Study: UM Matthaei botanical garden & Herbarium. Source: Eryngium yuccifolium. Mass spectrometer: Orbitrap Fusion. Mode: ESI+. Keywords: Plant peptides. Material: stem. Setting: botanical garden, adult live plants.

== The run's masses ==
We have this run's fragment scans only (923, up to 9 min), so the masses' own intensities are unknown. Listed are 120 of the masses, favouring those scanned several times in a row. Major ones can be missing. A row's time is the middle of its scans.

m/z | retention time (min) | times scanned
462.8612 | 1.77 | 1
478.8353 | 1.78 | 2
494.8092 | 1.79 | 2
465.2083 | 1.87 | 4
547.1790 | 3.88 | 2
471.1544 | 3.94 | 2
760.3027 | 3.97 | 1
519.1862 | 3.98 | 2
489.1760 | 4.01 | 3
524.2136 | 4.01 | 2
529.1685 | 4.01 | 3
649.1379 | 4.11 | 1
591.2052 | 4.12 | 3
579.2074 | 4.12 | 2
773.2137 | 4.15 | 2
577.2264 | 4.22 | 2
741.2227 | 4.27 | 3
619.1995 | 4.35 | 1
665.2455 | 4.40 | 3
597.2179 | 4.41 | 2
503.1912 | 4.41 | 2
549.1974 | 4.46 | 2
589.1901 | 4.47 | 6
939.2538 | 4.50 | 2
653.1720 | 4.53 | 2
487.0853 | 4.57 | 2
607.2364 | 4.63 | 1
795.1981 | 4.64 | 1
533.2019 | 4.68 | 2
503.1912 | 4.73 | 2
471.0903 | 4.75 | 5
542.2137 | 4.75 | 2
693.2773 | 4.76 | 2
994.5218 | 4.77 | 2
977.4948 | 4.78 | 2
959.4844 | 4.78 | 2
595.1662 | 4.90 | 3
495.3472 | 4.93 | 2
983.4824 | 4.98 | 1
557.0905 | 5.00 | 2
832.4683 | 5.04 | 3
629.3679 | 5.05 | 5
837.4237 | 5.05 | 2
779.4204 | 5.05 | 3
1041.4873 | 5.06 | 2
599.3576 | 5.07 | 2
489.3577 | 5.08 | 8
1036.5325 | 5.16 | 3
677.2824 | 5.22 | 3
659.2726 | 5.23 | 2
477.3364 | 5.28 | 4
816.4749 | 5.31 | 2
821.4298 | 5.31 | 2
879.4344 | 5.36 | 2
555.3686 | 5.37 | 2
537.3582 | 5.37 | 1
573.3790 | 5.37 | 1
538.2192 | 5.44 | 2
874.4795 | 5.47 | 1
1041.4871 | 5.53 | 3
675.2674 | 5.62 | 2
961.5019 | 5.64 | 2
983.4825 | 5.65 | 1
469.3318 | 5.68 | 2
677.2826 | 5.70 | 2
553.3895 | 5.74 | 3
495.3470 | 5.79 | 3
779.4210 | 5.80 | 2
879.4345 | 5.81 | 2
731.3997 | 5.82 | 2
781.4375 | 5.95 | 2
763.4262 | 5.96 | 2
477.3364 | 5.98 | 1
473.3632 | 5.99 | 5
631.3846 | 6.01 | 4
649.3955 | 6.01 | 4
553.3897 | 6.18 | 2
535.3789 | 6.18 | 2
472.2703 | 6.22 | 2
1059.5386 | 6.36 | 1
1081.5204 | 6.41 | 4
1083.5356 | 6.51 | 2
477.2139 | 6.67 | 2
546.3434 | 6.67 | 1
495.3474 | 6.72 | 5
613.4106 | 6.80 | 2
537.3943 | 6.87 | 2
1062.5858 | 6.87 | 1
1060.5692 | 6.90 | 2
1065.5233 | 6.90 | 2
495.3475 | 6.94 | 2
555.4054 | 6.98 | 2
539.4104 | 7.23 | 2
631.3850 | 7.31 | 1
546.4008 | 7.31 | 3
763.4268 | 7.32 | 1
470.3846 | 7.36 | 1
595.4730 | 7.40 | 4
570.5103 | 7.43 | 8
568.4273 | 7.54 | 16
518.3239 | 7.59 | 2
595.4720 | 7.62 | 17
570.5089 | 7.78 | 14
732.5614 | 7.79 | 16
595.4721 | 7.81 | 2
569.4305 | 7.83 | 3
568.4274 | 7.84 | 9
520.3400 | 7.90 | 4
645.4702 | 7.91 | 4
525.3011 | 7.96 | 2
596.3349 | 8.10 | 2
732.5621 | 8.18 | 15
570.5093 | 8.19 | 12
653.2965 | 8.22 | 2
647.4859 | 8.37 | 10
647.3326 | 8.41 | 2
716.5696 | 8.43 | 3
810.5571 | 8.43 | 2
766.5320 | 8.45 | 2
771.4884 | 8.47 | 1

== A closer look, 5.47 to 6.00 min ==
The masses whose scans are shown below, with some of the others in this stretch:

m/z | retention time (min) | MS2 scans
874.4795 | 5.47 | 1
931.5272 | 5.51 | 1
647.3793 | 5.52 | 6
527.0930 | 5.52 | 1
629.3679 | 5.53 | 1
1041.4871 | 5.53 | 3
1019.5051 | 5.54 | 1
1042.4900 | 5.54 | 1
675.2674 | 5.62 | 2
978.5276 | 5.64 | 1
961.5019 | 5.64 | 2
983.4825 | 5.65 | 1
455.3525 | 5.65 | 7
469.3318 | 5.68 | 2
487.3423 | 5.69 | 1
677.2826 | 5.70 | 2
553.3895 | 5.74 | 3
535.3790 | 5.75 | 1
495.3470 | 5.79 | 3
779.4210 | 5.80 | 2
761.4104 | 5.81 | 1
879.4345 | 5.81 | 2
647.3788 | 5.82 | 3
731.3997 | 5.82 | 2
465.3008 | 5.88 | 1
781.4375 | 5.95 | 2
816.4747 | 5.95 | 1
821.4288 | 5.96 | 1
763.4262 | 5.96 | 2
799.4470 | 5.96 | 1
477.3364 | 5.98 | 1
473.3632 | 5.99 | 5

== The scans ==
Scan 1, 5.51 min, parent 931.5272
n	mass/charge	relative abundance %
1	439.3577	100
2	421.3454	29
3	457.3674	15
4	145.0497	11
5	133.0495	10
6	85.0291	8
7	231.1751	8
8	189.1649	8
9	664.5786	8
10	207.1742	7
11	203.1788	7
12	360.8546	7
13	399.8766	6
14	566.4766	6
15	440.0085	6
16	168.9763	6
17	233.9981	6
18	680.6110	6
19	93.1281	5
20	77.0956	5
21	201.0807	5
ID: [M+H]+ of C47H78O18; a weak lead is CC1(C)CCC2(CO)C(O)CC3(C)C(=CCC4C5(C)CCC(OC6OCC(O)C(O)C6OC6OC(CO)C(OC7OC(CO)C(O)C(O)C7O)C(O)C6O)C(C)(CO)C5CCC43C)C2C1 or something close to it. Confidence 0.51.
Assigned peaks:
- m/z 457.3674 C30H49O3+
- m/z 439.3577 C30H47O2+
- m/z 421.3454 C30H45O+
- m/z 231.1751 C16H23O+
- m/z 207.1742 C14H23O+
- m/z 203.1788 C15H23+
- m/z 189.1649 C14H21+
- m/z 145.0497 C6H9O4+
- m/z 133.0495 C5H9O4+
- m/z 85.0291 C4H5O2+

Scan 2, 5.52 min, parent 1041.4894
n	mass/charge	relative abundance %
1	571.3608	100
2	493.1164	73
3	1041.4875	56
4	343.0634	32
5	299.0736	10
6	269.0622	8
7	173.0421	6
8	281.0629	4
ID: Likely formula C49H78O22 ([M+Na]+, ion C49H78NaO22+). Confidence 0.97.
Assigned peaks:
- m/z 1041.4875 precursor
- m/z 493.1164 C17H26NaO15+
- m/z 343.0634 C12H16NaO10+
- m/z 299.0736 C11H16NaO8+
- m/z 281.0629 C11H14NaO7+
- m/z 269.0622 C10H14NaO7+
- m/z 173.0421 C5H10NaO5+

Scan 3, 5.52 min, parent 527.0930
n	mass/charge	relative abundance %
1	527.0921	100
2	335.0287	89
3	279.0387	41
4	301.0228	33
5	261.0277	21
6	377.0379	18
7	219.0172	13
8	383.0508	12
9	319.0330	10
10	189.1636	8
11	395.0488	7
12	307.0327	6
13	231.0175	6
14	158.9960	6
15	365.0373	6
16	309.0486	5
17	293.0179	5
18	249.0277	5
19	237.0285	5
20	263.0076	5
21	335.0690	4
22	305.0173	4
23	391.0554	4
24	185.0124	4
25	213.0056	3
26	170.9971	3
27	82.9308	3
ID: Best ion formula, uncertain: C27H20NaO10+. This ion alone may not settle the call.

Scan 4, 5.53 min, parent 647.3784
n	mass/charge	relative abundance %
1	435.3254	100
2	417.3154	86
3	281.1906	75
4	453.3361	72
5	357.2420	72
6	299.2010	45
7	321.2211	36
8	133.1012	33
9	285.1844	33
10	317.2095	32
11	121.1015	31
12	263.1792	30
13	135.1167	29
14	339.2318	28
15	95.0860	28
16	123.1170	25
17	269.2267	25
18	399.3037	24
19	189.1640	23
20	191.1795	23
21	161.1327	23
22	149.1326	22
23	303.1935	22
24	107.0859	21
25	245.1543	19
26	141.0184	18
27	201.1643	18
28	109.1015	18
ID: Composition C36H55O10+; not identified further. Confidence 0.99.
Assigned peaks:
- m/z 453.3361 C30H45O3+
- m/z 435.3254 C30H43O2+
- m/z 417.3154 C30H41O+
- m/z 357.2420 C23H33O3+
- m/z 339.2318 C23H31O2+
- m/z 321.2211 C23H29O+
- m/z 299.2010 C20H27O2+
- m/z 285.1844 C19H25O2+
- m/z 281.1906 C20H25O+
- m/z 269.2267 C20H29+
- m/z 263.1792 C20H23+
- m/z 245.1543 C16H21O2+
- m/z 201.1643 C15H21+
- m/z 191.1795 C14H23+
- m/z 189.1640 C14H21+
- m/z 161.1327 C12H17+
- m/z 149.1326 C11H17+
- m/z 141.0184 C6H5O4+
- m/z 133.1012 C10H13+
- m/z 123.1170 C9H15+
- m/z 109.1015 C8H13+
- m/z 107.0859 C8H11+
- m/z 95.0860 C7H11+

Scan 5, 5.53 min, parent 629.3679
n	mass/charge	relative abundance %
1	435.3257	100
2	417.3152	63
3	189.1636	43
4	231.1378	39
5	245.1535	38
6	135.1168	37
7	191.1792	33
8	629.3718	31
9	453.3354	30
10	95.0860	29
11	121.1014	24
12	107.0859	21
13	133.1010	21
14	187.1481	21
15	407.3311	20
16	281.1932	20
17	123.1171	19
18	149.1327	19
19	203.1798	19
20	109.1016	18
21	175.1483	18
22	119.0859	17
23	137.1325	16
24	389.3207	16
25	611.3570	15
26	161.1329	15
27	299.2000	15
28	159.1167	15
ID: Composition C36H53O9+; not identified further. Confidence 0.99.
Assigned peaks:
- m/z 629.3718 precursor
- m/z 611.3570 C36H51O8+ (loss of H2O)
- m/z 453.3354 C30H45O3+
- m/z 435.3257 C30H43O2+
- m/z 417.3152 C30H41O+
- m/z 407.3311 C29H43O+
- m/z 389.3207 C29H41+
- m/z 299.2000 C20H27O2+
- m/z 245.1535 C16H21O2+
- m/z 231.1378 C15H19O2+
- m/z 203.1798 C15H23+
- m/z 191.1792 C14H23+
- m/z 189.1636 C14H21+
- m/z 187.1481 C14H19+
- m/z 175.1483 C13H19+
- m/z 161.1329 C12H17+
- m/z 159.1167 C12H15+
- m/z 149.1327 C11H17+
- m/z 137.1325 C10H17+
- m/z 133.1010 C10H13+
- m/z 123.1171 C9H15+
- m/z 119.0859 C9H11+
- m/z 109.1016 C8H13+
- m/z 107.0859 C8H11+
- m/z 95.0860 C7H11+

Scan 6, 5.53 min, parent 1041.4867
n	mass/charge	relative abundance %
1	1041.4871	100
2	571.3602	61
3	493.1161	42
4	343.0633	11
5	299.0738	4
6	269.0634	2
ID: Likely formula C49H78O22 ([M+Na]+, ion C49H78NaO22+).

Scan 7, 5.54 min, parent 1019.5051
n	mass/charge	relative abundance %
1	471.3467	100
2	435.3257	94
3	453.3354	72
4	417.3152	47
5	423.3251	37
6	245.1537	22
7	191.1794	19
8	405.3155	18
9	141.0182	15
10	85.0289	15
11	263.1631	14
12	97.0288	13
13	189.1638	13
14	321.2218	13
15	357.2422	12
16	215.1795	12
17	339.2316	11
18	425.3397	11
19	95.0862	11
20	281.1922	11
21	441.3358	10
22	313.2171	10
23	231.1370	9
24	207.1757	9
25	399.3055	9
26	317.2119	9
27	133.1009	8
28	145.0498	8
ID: Appears at about the same time as scan 2, and together they fit one molecule, C49H78O22, as [M+Na]+ there and [M+H]+ here. [M+H]+ of C49H78O22; a weak lead is CC(=O)OC1C(O)C2(CO)C(CC1(C)C)C1=CCC3C4(C)CCC(OC5OC(C(=O)O)C(O)C(OC6OCC(O)C(O)C6O)C5OC5OC(CO)C(O)C(O)C5O)C(C)(C)C4CCC3(C)C1(C)C(O)C2O or something close to it. Confidence 0.63.
Assigned peaks:
- m/z 471.3467 C30H47O4+
- m/z 453.3354 C30H45O3+
- m/z 441.3358 C29H45O3+
- m/z 435.3257 C30H43O2+
- m/z 425.3397 C29H45O2+
- m/z 423.3251 C29H43O2+
- m/z 417.3152 C30H41O+
- m/z 405.3155 C29H41O+
- m/z 399.3055 C30H39+
- m/z 357.2422 C23H33O3+
- m/z 339.2316 C23H31O2+
- m/z 321.2218 C23H29O+
- m/z 317.2119 C20H29O3+
- m/z 313.2171 C21H29O2+
- m/z 263.1631 C16H23O3+
- m/z 245.1537 C16H21O2+
- m/z 231.1370 C15H19O2+
- m/z 215.1795 C16H23+
- m/z 191.1794 C14H23+
- m/z 189.1638 C14H21+
- m/z 145.0498 C6H9O4+
- m/z 141.0182 C6H5O4+
- m/z 133.1009 C10H13+
- m/z 97.0288 C5H5O2+
- m/z 95.0862 C7H11+
- m/z 85.0289 C4H5O2+

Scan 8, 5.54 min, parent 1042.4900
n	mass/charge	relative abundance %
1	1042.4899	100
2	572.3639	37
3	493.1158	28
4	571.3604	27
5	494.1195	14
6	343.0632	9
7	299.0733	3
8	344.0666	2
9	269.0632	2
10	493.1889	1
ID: Best ion formula, uncertain: C50H76NO22+. This scan alone may not settle the call.

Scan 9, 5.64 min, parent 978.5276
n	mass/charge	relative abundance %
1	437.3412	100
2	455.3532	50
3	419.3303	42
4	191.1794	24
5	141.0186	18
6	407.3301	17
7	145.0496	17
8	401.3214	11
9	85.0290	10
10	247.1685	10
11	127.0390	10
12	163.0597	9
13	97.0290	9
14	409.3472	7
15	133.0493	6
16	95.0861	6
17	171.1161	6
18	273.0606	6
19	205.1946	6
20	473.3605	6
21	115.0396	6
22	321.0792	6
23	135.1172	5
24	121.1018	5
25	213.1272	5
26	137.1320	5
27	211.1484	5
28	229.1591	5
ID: [M+NH4]+ of C47H76O20; a weak lead is CC1(C)CC(O)C2(CO)C(C1)C1=CCC3C4(C)CCC(OC5OC(C(=O)O)C(O)C(OC6OCC(O)C(O)C6O)C5OC5OC(CO)C(O)C(O)C5O)C(C)(C)C4CCC3(C)C1(C)C(O)C2O or something close to it. Confidence 0.52.
Assigned peaks:
- m/z 455.3532 C30H47O3+
- m/z 437.3412 C30H45O2+
- m/z 419.3303 C30H43O+
- m/z 409.3472 C29H45O+
- m/z 407.3301 C29H43O+
- m/z 401.3214 C30H41+
- m/z 273.0606 C11H13O8+
- m/z 247.1685 C16H23O2+
- m/z 229.1591 C16H21O+
- m/z 213.1272 C15H17O+
- m/z 211.1484 C16H19+
- m/z 205.1946 C15H25+
- m/z 191.1794 C14H23+
- m/z 171.1161 C13H15+
- m/z 163.0597 C6H11O5+
- m/z 145.0496 C6H9O4+
- m/z 141.0186 C6H5O4+
- m/z 137.1320 C10H17+
- m/z 133.0493 C5H9O4+
- m/z 127.0390 C6H7O3+
- m/z 115.0396 C5H7O3+
- m/z 97.0290 C5H5O2+
- m/z 95.0861 C7H11+
- m/z 85.0290 C4H5O2+

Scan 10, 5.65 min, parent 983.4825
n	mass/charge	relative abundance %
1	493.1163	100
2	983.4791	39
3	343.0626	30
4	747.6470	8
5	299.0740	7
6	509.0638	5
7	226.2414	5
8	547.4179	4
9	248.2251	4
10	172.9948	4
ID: Comes out with scan 9, and together they fit one molecule, C47H76O20, as [M+NH4]+ there and [M+Na]+ here. That would make the ion C47H76NaO20+.
Assigned peaks:
- m/z 983.4791 precursor
- m/z 547.4179 C37H55O3+
- m/z 493.1163 C17H26NaO15+
- m/z 343.0626 C12H16NaO10+
- m/z 299.0740 C11H16NaO8+
Possible structures for C47H76O20 [M+Na]+ (probability):
- Aesculioside Ic, CC1(C)CC2C3=CCC4C5(C)CCC(OC6OC(C(=O)O)C(O)C(OC7OC(CO)C(O)C7O)C6OC6OC(CO)C(O)C(O)C6O)C(C)(C)C5CCC4(C)C3(C)CC(O)C2(CO)C(O)C1O, p=11%
- not listed, p=89%

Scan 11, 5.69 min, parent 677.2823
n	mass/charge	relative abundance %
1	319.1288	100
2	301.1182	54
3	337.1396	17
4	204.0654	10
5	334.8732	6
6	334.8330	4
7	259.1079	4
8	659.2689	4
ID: Ranked ion formulas (unconfirmed): C35H41N4O10+, score 0.26.

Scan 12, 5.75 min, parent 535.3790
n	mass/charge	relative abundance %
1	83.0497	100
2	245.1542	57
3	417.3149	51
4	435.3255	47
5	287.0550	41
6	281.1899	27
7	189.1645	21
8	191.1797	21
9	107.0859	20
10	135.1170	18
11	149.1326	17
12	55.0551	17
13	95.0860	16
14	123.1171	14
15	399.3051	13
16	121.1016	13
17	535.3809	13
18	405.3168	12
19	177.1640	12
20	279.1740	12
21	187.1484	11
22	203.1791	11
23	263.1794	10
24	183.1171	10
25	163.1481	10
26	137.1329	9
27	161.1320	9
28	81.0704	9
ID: Best ion formula, uncertain: C35H51O4+. Confidence 0.89.
Assigned peaks:
- m/z 535.3809 precursor
- m/z 435.3255 C30H43O2+
- m/z 417.3149 C30H41O+
- m/z 405.3168 C29H41O+
- m/z 399.3051 C30H39+
- m/z 281.1899 C20H25O+
- m/z 279.1740 C20H23O+
- m/z 263.1794 C20H23+
- m/z 245.1542 C16H21O2+
- m/z 203.1791 C15H23+
- m/z 191.1797 C14H23+
- m/z 189.1645 C14H21+
- m/z 187.1484 C14H19+
- m/z 183.1171 C14H15+
- m/z 177.1640 C13H21+
- m/z 163.1481 C12H19+
- m/z 161.1320 C12H17+
- m/z 149.1326 C11H17+
- m/z 137.1329 C10H17+
- m/z 123.1171 C9H15+
- m/z 107.0859 C8H11+
- m/z 95.0860 C7H11+
- m/z 83.0497 C5H7O+
- m/z 81.0704 C6H9+
- m/z 55.0551 C4H7+

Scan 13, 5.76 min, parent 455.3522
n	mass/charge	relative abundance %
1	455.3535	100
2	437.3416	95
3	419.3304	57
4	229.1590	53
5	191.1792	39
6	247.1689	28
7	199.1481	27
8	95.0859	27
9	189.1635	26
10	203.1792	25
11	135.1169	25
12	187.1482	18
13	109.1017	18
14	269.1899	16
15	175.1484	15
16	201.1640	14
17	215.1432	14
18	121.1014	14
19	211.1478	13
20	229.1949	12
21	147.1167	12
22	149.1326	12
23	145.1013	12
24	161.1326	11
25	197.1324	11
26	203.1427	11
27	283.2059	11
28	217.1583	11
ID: Composition C30H47O3+; not identified further. Confidence 1.00. Likely class: Prenol lipids.
Assigned peaks:
- m/z 455.3535 precursor
- m/z 437.3416 C30H45O2+ (loss of H2O)
- m/z 419.3304 C30H43O+ (loss of 2 H2O)
- m/z 283.2059 C20H27O+
- m/z 269.1899 C19H25O+
- m/z 247.1689 C16H23O2+
- m/z 229.1949 C17H25+
- m/z 229.1590 C16H21O+
- m/z 217.1583 C15H21O+
- m/z 215.1432 C15H19O+
- m/z 211.1478 C16H19+
- m/z 203.1792 C15H23+
- m/z 203.1427 C14H19O+
- m/z 201.1640 C15H21+
- m/z 199.1481 C15H19+
- m/z 197.1324 C15H17+
- m/z 191.1792 C14H23+
- m/z 189.1635 C14H21+
- m/z 187.1482 C14H19+
- m/z 175.1484 C13H19+
- m/z 161.1326 C12H17+
- m/z 149.1326 C11H17+
- m/z 147.1167 C11H15+
- m/z 145.1013 C11H13+
- m/z 109.1017 C8H13+
- m/z 95.0859 C7H11+

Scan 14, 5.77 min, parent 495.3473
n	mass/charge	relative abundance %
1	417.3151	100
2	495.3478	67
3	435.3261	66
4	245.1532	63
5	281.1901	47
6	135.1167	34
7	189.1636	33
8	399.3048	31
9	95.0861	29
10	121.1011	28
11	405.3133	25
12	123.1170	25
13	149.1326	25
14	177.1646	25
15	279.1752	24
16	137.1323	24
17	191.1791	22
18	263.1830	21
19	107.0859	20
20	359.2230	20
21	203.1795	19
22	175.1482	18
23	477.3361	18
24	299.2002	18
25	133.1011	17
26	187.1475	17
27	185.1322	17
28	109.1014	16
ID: Composition C32H47O4+; not identified further. Confidence 1.00.
Assigned peaks:
- m/z 495.3478 precursor
- m/z 477.3361 C32H45O3+ (loss of H2O)
- m/z 435.3261 C30H43O2+ (loss of C2H4O2)
- m/z 417.3151 C30H41O+ (loss of C2H6O3)
- m/z 399.3048 C30H39+
- m/z 359.2230 C22H31O4+
- m/z 299.2002 C20H27O2+
- m/z 281.1901 C20H25O+
- m/z 279.1752 C20H23O+
- m/z 245.1532 C16H21O2+
- m/z 203.1795 C15H23+
- m/z 191.1791 C14H23+
- m/z 189.1636 C14H21+
- m/z 187.1475 C14H19+
- m/z 185.1322 C14H17+
- m/z 177.1646 C13H21+
- m/z 175.1482 C13H19+
- m/z 149.1326 C11H17+
- m/z 137.1323 C10H17+
- m/z 133.1011 C10H13+
- m/z 123.1170 C9H15+
- m/z 109.1014 C8H13+
- m/z 107.0859 C8H11+
- m/z 95.0861 C7H11+

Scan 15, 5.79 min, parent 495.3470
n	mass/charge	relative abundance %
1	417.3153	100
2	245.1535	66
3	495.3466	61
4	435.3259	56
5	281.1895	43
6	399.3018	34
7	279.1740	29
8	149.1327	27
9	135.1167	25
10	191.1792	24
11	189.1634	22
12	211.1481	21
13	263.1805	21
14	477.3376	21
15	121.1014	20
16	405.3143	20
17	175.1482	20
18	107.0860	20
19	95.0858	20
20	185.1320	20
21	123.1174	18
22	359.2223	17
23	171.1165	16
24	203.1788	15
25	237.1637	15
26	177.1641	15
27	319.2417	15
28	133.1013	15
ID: Composition C32H47O4+; not identified further. Confidence 1.00.
Assigned peaks:
- m/z 495.3466 precursor
- m/z 477.3376 C32H45O3+ (loss of H2O)
- m/z 435.3259 C30H43O2+ (loss of C2H4O2)
- m/z 417.3153 C30H41O+ (loss of C2H6O3)
- m/z 405.3143 C29H41O+ (loss of C3H6O3)
- m/z 359.2223 C22H31O4+
- m/z 319.2417 C24H31+
- m/z 281.1895 C20H25O+
- m/z 279.1740 C20H23O+
- m/z 263.1805 C20H23+
- m/z 245.1535 C16H21O2+
- m/z 237.1637 C18H21+
- m/z 211.1481 C16H19+
- m/z 203.1788 C15H23+
- m/z 191.1792 C14H23+
- m/z 189.1634 C14H21+
- m/z 185.1320 C14H17+
- m/z 177.1641 C13H21+
- m/z 175.1482 C13H19+
- m/z 171.1165 C13H15+
- m/z 149.1327 C11H17+
- m/z 133.1013 C10H13+
- m/z 123.1174 C9H15+
- m/z 107.0860 C8H11+
- m/z 95.0858 C7H11+

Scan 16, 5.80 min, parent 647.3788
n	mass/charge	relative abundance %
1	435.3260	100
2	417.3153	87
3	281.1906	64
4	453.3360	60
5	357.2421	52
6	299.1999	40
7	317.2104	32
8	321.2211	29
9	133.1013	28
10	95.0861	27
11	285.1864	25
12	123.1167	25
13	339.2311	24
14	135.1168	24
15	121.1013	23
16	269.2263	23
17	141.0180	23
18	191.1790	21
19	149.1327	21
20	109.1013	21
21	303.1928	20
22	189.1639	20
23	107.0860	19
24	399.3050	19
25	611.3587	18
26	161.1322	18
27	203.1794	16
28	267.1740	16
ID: Composition C36H55O10+; not identified further. Confidence 0.99.
Assigned peaks:
- m/z 611.3587 C36H51O8+ (loss of 2 H2O)
- m/z 453.3360 C30H45O3+
- m/z 435.3260 C30H43O2+
- m/z 417.3153 C30H41O+
- m/z 357.2421 C23H33O3+
- m/z 339.2311 C23H31O2+
- m/z 321.2211 C23H29O+
- m/z 317.2104 C20H29O3+
- m/z 299.1999 C20H27O2+
- m/z 285.1864 C19H25O2+
- m/z 281.1906 C20H25O+
- m/z 269.2263 C20H29+
- m/z 267.1740 C19H23O+
- m/z 203.1794 C15H23+
- m/z 191.1790 C14H23+
- m/z 189.1639 C14H21+
- m/z 161.1322 C12H17+
- m/z 149.1327 C11H17+
- m/z 141.0180 C6H5O4+
- m/z 133.1013 C10H13+
- m/z 123.1167 C9H15+
- m/z 109.1013 C8H13+
- m/z 107.0860 C8H11+
- m/z 95.0861 C7H11+

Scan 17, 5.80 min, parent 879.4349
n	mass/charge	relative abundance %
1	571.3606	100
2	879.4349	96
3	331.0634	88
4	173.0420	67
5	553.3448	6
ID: Likely formula C43H68O17 ([M+Na]+, ion C43H68NaO17+). Confidence 0.95.
Assigned peaks:
- m/z 879.4349 precursor
- m/z 331.0634 C11H16NaO10+
- m/z 173.0420 C5H10NaO5+

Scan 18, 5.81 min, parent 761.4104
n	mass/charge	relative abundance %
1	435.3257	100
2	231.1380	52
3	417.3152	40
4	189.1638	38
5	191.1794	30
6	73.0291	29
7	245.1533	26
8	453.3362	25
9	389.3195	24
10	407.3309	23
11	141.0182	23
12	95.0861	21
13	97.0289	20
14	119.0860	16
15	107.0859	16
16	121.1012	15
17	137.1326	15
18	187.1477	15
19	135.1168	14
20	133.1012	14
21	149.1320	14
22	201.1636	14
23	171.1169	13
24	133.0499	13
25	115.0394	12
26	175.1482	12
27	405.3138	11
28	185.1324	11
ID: Best ion formula, uncertain: C41H61O13+. Confidence 0.62.
Assigned peaks:
- m/z 453.3362 C30H45O3+
- m/z 435.3257 C30H43O2+
- m/z 417.3152 C30H41O+
- m/z 407.3309 C29H43O+
- m/z 405.3138 C29H41O+
- m/z 389.3195 C29H41+
- m/z 245.1533 C16H21O2+
- m/z 231.1380 C15H19O2+
- m/z 201.1636 C15H21+
- m/z 191.1794 C14H23+
- m/z 189.1638 C14H21+
- m/z 187.1477 C14H19+
- m/z 185.1324 C14H17+
- m/z 175.1482 C13H19+
- m/z 171.1169 C13H15+
- m/z 149.1320 C11H17+
- m/z 141.0182 C6H5O4+
- m/z 137.1326 C10H17+
- m/z 133.1012 C10H13+
- m/z 133.0499 C5H9O4+
- m/z 119.0860 C9H11+
- m/z 115.0394 C5H7O3+
- m/z 107.0859 C8H11+
- m/z 97.0289 C5H5O2+
- m/z 95.0861 C7H11+
- m/z 73.0291 C3H5O2+

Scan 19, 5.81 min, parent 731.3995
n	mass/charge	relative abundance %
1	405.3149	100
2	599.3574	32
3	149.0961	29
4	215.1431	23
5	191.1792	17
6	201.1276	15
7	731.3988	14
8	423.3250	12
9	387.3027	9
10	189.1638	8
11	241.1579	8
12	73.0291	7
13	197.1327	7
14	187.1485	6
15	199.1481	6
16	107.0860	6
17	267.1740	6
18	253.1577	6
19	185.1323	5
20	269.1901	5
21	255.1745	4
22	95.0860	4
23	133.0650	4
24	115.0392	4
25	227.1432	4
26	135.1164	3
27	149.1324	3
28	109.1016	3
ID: Best ion formula, uncertain: C40H59O12+. This scan alone may not settle the call. Confidence 0.74.
Assigned peaks:
- m/z 731.3988 precursor
- m/z 599.3574 C35H51O8+
- m/z 423.3250 C29H43O2+
- m/z 405.3149 C29H41O+
- m/z 269.1901 C19H25O+
- m/z 267.1740 C19H23O+
- m/z 255.1745 C18H23O+
- m/z 253.1577 C18H21O+
- m/z 241.1579 C17H21O+
- m/z 215.1431 C15H19O+
- m/z 201.1276 C14H17O+
- m/z 199.1481 C15H19+
- m/z 197.1327 C15H17+
- m/z 191.1792 C14H23+
- m/z 189.1638 C14H21+
- m/z 187.1485 C14H19+
- m/z 185.1323 C14H17+
- m/z 149.0961 C10H13O+
- m/z 133.0650 C9H9O+
- m/z 115.0392 C5H7O3+
- m/z 107.0860 C8H11+
- m/z 95.0860 C7H11+
- m/z 73.0291 C3H5O2+

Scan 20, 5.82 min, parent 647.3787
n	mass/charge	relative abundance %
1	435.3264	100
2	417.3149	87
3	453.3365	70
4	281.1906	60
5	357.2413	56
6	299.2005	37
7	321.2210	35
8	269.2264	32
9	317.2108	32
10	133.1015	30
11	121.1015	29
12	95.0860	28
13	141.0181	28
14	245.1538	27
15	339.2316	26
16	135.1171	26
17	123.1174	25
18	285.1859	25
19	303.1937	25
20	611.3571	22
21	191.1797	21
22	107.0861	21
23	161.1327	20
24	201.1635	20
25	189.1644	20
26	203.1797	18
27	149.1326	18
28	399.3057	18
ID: Composition C36H55O10+; not identified further. Confidence 0.99.
Assigned peaks:
- m/z 611.3571 C36H51O8+ (loss of 2 H2O)
- m/z 453.3365 C30H45O3+
- m/z 435.3264 C30H43O2+
- m/z 417.3149 C30H41O+
- m/z 357.2413 C23H33O3+
- m/z 339.2316 C23H31O2+
- m/z 321.2210 C23H29O+
- m/z 317.2108 C20H29O3+
- m/z 299.2005 C20H27O2+
- m/z 285.1859 C19H25O2+
- m/z 281.1906 C20H25O+
- m/z 269.2264 C20H29+
- m/z 245.1538 C16H21O2+
- m/z 203.1797 C15H23+
- m/z 201.1635 C15H21+
- m/z 191.1797 C14H23+
- m/z 189.1644 C14H21+
- m/z 161.1327 C12H17+
- m/z 149.1326 C11H17+
- m/z 141.0181 C6H5O4+
- m/z 133.1015 C10H13+
- m/z 123.1174 C9H15+
- m/z 107.0861 C8H11+
- m/z 95.0860 C7H11+

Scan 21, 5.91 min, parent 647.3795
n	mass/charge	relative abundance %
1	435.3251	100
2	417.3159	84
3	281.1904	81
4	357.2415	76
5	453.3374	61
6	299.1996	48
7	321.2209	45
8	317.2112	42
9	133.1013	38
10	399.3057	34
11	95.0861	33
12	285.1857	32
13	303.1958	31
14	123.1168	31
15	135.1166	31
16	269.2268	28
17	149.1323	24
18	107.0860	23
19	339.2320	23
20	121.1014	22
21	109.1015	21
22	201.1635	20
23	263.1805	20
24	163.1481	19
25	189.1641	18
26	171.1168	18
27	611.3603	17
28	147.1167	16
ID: Composition C36H55O10+; not identified further. Confidence 0.99.
Assigned peaks:
- m/z 611.3603 C36H51O8+ (loss of 2 H2O)
- m/z 453.3374 C30H45O3+
- m/z 435.3251 C30H43O2+
- m/z 417.3159 C30H41O+
- m/z 357.2415 C23H33O3+
- m/z 339.2320 C23H31O2+
- m/z 321.2209 C23H29O+
- m/z 317.2112 C20H29O3+
- m/z 303.1958 C19H27O3+
- m/z 299.1996 C20H27O2+
- m/z 285.1857 C19H25O2+
- m/z 281.1904 C20H25O+
- m/z 269.2268 C20H29+
- m/z 263.1805 C20H23+
- m/z 201.1635 C15H21+
- m/z 189.1641 C14H21+
- m/z 171.1168 C13H15+
- m/z 163.1481 C12H19+
- m/z 149.1323 C11H17+
- m/z 147.1167 C11H15+
- m/z 133.1013 C10H13+
- m/z 123.1168 C9H15+
- m/z 109.1015 C8H13+
- m/z 107.0860 C8H11+
- m/z 95.0861 C7H11+

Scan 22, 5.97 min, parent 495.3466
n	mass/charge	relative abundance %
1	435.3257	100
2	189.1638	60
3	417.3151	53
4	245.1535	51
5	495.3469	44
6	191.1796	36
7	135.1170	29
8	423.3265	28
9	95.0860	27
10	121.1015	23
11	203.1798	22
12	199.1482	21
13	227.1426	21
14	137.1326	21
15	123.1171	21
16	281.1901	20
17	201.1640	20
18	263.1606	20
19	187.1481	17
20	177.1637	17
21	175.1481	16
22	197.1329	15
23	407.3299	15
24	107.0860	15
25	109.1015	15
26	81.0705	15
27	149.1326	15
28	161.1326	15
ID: Best ion formula, uncertain: C30H48NaO4+. This ion alone may not settle the call. Confidence 0.88.
Assigned peaks:
- m/z 495.3469 precursor
- m/z 423.3265 C29H43O2+
- m/z 281.1901 C20H25O+
- m/z 245.1535 C16H21O2+
- m/z 227.1426 C16H19O+
- m/z 203.1798 C15H23+
- m/z 201.1640 C15H21+
- m/z 199.1482 C15H19+
- m/z 197.1329 C15H17+
- m/z 191.1796 C14H23+
- m/z 189.1638 C14H21+
- m/z 187.1481 C14H19+
- m/z 177.1637 C13H21+
- m/z 175.1481 C13H19+
- m/z 161.1326 C12H17+
- m/z 149.1326 C11H17+
- m/z 137.1326 C10H17+
- m/z 123.1171 C9H15+
- m/z 109.1015 C8H13+
- m/z 107.0860 C8H11+
- m/z 95.0860 C7H11+
- m/z 81.0705 C6H9+

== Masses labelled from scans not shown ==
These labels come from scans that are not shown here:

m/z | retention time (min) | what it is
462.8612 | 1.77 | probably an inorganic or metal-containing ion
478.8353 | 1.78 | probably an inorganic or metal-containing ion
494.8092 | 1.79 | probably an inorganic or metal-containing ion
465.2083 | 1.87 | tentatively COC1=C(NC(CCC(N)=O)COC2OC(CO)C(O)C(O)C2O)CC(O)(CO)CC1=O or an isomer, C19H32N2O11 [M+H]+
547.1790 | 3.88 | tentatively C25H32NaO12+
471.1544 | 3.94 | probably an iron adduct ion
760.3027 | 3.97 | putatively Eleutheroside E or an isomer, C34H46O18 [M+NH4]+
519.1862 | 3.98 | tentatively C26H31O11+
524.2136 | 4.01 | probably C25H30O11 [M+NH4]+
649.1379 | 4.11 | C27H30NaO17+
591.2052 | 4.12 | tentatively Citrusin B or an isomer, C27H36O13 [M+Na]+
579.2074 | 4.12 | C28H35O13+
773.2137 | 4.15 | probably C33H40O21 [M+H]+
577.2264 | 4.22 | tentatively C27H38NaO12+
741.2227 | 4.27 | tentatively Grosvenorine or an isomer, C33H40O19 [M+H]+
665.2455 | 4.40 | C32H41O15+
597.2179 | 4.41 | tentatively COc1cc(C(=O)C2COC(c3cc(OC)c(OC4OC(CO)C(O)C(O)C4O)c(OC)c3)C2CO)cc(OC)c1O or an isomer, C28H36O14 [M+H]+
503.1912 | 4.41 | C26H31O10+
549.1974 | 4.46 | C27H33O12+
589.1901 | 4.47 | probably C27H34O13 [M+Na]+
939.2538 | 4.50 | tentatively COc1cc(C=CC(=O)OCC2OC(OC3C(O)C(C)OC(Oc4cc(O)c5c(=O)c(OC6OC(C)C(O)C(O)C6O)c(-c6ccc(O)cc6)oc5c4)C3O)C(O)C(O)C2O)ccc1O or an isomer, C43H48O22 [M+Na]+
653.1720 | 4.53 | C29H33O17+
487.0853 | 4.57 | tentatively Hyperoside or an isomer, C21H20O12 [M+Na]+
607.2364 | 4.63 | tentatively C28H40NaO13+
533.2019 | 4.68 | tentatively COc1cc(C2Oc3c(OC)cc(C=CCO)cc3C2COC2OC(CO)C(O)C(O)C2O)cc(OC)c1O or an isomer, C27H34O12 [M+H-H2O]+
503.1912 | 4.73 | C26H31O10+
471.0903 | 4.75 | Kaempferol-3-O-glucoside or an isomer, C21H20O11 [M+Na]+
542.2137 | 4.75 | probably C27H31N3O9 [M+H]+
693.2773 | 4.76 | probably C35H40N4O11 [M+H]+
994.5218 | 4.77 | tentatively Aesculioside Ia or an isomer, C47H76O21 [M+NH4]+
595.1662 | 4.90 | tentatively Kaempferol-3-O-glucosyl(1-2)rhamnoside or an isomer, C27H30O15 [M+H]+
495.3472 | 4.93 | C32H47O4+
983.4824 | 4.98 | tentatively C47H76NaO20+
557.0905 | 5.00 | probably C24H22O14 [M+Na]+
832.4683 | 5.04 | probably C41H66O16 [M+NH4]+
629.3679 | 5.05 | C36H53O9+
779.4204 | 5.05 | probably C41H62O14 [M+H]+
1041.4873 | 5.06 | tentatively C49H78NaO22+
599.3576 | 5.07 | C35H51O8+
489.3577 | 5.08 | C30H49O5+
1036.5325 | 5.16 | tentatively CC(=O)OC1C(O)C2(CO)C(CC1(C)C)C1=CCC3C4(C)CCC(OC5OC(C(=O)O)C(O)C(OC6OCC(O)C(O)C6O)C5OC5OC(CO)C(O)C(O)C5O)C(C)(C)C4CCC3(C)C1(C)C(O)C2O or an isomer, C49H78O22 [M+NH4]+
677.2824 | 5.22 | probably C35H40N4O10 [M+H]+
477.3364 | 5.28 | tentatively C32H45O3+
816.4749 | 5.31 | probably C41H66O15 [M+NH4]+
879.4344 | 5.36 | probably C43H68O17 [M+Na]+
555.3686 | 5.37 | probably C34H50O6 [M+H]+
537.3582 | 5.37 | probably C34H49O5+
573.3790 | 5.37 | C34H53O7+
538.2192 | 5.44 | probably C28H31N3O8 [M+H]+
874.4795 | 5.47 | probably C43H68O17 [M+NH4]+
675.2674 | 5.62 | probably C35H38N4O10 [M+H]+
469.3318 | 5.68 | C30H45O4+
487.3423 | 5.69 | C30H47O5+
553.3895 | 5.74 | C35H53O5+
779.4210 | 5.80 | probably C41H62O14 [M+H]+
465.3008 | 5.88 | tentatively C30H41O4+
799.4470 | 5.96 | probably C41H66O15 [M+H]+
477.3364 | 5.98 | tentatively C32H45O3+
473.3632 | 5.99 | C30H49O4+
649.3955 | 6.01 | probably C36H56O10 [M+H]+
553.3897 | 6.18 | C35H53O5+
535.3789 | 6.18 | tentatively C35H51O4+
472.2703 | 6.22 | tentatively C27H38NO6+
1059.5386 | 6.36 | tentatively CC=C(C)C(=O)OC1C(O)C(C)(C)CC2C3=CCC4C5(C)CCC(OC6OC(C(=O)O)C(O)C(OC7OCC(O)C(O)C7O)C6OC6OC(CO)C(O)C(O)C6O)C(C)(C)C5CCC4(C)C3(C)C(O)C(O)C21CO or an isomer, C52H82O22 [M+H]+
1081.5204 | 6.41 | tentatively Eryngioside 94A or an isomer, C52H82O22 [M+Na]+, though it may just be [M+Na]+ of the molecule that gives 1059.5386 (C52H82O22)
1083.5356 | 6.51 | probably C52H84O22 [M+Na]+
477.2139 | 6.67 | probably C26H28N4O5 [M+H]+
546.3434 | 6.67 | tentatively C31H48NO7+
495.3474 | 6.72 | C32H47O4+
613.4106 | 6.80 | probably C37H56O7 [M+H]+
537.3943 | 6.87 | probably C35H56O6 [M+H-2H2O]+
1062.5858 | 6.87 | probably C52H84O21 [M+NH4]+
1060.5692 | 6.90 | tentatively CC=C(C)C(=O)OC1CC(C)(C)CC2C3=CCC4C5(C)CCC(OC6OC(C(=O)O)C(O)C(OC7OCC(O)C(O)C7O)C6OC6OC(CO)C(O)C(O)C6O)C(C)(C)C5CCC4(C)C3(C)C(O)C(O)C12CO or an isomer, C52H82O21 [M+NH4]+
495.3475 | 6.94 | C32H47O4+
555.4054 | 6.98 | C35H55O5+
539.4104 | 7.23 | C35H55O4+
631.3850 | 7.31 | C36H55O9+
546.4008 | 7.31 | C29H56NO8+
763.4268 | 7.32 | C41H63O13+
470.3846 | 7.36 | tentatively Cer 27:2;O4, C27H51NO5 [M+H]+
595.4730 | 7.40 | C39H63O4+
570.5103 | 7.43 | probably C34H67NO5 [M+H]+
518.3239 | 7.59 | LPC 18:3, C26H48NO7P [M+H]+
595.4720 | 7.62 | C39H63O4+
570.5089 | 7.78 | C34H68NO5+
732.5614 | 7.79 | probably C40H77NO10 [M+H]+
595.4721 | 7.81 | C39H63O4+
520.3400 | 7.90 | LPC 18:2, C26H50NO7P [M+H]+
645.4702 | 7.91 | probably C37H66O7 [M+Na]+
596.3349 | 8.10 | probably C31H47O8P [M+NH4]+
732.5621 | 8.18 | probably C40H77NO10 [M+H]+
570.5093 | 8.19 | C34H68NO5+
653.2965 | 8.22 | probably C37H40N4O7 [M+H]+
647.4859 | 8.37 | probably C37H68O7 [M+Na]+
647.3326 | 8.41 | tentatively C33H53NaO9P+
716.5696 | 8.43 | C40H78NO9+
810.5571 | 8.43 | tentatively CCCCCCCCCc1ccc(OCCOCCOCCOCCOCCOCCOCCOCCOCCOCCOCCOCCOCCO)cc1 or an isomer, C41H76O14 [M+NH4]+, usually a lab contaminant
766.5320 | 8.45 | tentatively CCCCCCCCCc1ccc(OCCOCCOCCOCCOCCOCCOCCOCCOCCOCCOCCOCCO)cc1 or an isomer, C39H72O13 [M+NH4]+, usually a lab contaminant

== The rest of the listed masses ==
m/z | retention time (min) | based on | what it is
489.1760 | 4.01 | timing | probably [M+H-H2O]+ of the molecule that gives 524.2136 (C25H30O11)
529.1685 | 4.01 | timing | probably [M+Na]+ of the molecule that gives 524.2136 (C25H30O11)
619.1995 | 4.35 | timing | probably [M+Na]+ of the molecule that gives 597.2179 (C28H36O14)
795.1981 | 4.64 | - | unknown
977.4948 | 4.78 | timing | probably [M+H]+ of the molecule that gives 994.5218 (tentatively Aesculioside Ia or an isomer)
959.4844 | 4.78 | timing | probably [M+H-H2O]+ of the molecule that gives 994.5218 (tentatively Aesculioside Ia or an isomer)
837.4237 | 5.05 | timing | probably [M+Na]+ of the molecule that gives 832.4683 (C41H66O16)
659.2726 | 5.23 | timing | probably [M+H-H2O]+ of the molecule that gives 677.2824 (C35H40N4O10)
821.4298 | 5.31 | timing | probably [M+Na]+ of the molecule that gives 816.4749 (C41H66O15)
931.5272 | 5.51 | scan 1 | tentatively CC1(C)CCC2(CO)C(O)CC3(C)C(=CCC4C5(C)CCC(OC6OCC(O)C(O)C6OC6OC(CO)C(OC7OC(CO)C(O)C(O)C7O)C(O)C6O)C(C)(CO)C5CCC43C)C2C1 or an isomer, C47H78O18 [M+H]+
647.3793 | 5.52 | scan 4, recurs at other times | C36H55O10+ (perhaps background, or a peak's tail)
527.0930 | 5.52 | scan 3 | tentatively C27H20NaO10+
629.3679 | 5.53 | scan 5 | C36H53O9+
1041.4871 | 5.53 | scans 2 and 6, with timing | probably [M+Na]+ of the molecule that gives 1019.5051 (C49H78O22)
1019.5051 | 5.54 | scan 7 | tentatively CC(=O)OC1C(O)C2(CO)C(CC1(C)C)C1=CCC3C4(C)CCC(OC5OC(C(=O)O)C(O)C(OC6OCC(O)C(O)C6O)C5OC5OC(CO)C(O)C(O)C5O)C(C)(C)C4CCC3(C)C1(C)C(O)C2O or an isomer, C49H78O22 [M+H]+
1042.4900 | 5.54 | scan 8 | tentatively C50H76NO22+
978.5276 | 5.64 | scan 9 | tentatively CC1(C)CC(O)C2(CO)C(C1)C1=CCC3C4(C)CCC(OC5OC(C(=O)O)C(O)C(OC6OCC(O)C(O)C6O)C5OC5OC(CO)C(O)C(O)C5O)C(C)(C)C4CCC3(C)C1(C)C(O)C2O or an isomer, C47H76O20 [M+NH4]+
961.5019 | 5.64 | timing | probably [M+H]+ of the molecule that gives 978.5276 (C47H76O20)
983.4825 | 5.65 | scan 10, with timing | probably [M+Na]+ of the molecule that gives 978.5276 (C47H76O20)
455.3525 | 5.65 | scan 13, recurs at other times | C30H47O3+ (perhaps background, or a peak's tail)
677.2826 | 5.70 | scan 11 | unknown
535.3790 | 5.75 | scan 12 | tentatively C35H51O4+
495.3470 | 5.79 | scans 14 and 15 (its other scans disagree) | C32H47O4+
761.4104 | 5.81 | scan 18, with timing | probably [M+H-H2O]+ of the molecule that gives 779.4210 (C41H62O14)
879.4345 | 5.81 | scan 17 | probably C43H68O17 [M+Na]+
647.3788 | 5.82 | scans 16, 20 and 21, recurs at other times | C36H55O10+ (perhaps background, or a peak's tail)
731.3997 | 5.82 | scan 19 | tentatively C40H59O12+
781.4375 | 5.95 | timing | probably [M+H-H2O]+ of the molecule that gives 799.4470 (C41H66O15)
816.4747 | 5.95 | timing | probably [M+NH4]+ of the molecule that gives 799.4470 (C41H66O15)
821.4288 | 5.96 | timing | probably [M+Na]+ of the molecule that gives 799.4470 (C41H66O15)
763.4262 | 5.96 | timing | probably [M+H-2H2O]+ of the molecule that gives 799.4470 (C41H66O15)
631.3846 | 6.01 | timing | probably [M+H-H2O]+ of the molecule that gives 649.3955 (C36H56O10)
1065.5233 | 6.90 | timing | probably [M+Na]+ of the molecule that gives 1060.5692 (C52H82O21)
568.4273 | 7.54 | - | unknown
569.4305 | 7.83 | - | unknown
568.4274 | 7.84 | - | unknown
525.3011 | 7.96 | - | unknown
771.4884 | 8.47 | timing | probably [M+Na]+ of the molecule that gives 766.5320 (C39H72O13), usually a lab contaminant

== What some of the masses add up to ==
- At 4.01 min, 3 masses probably come from one molecule, C25H30O11: 524.2136 [M+NH4]+, 529.1685 [M+Na]+ and 489.1760 [M+H-H2O]+.
- At 4.41 min, 2 masses probably come from one molecule, tentatively COc1cc(C(=O)C2COC(c3cc(OC)c(OC4OC(CO)C(O)C(O)C4O)c(OC)c3)C2CO)cc(OC)c1O or an isomer (C28H36O14): 597.2179 [M+H]+ and 619.1995 [M+Na]+.
- At 4.77 min, 3 masses probably come from one molecule, tentatively Aesculioside Ia or an isomer (C47H76O21): 994.5218 [M+NH4]+, 977.4948 [M+H]+ and 959.4844 [M+H-H2O]+.
- At 5.04 min, 2 masses probably come from one molecule, C41H66O16: 832.4683 [M+NH4]+ and 837.4237 [M+Na]+.
- At 5.22 min, 2 masses probably come from one molecule, C35H40N4O10: 677.2824 [M+H]+ and 659.2726 [M+H-H2O]+.
- At 5.31 min, 2 masses probably come from one molecule, C41H66O15: 816.4749 [M+NH4]+ and 821.4298 [M+Na]+.
- At 5.54 min, 2 masses probably come from one molecule, tentatively CC(=O)OC1C(O)C2(CO)C(CC1(C)C)C1=CCC3C4(C)CCC(OC5OC(C(=O)O)C(O)C(OC6OCC(O)C(O)C6O)C5OC5OC(CO)C(O)C(O)C5O)C(C)(C)C4CCC3(C)C1(C)C(O)C2O or an isomer (C49H78O22): 1019.5051 [M+H]+ and 1041.4871 [M+Na]+.
- At 5.64 min, 3 masses probably come from one molecule, tentatively CC1(C)CC(O)C2(CO)C(C1)C1=CCC3C4(C)CCC(OC5OC(C(=O)O)C(O)C(OC6OCC(O)C(O)C6O)C5OC5OC(CO)C(O)C(O)C5O)C(C)(C)C4CCC3(C)C1(C)C(O)C2O or an isomer (C47H76O20): 978.5276 [M+NH4]+, 961.5019 [M+H]+ and 983.4825 [M+Na]+.
- At 5.80 min, 2 masses probably come from one molecule, C41H62O14: 779.4210 [M+H]+ and 761.4104 [M+H-H2O]+.
- At 5.96 min, 5 masses probably come from one molecule, C41H66O15: 799.4470 [M+H]+, 821.4288 [M+Na]+, 816.4747 [M+NH4]+, 781.4375 [M+H-H2O]+ and 763.4262 [M+H-2H2O]+.
- At 6.01 min, 2 masses probably come from one molecule, C36H56O10: 649.3955 [M+H]+ and 631.3846 [M+H-H2O]+.
- At 6.90 min, 2 masses probably come from one molecule, tentatively CC=C(C)C(=O)OC1CC(C)(C)CC2C3=CCC4C5(C)CCC(OC6OC(C(=O)O)C(O)C(OC7OCC(O)C(O)C7O)C6OC6OC(CO)C(O)C(O)C6O)C(C)(C)C5CCC4(C)C3(C)C(O)C(O)C12CO or an isomer (C52H82O21): 1060.5692 [M+NH4]+ and 1065.5233 [M+Na]+.
- At 8.45 min, 2 masses probably come from one molecule, tentatively CCCCCCCCCc1ccc(OCCOCCOCCOCCOCCOCCOCCOCCOCCOCCOCCOCCO)cc1 or an isomer (C39H72O13), usually a lab contaminant: 766.5320 [M+NH4]+ and 771.4884 [M+Na]+.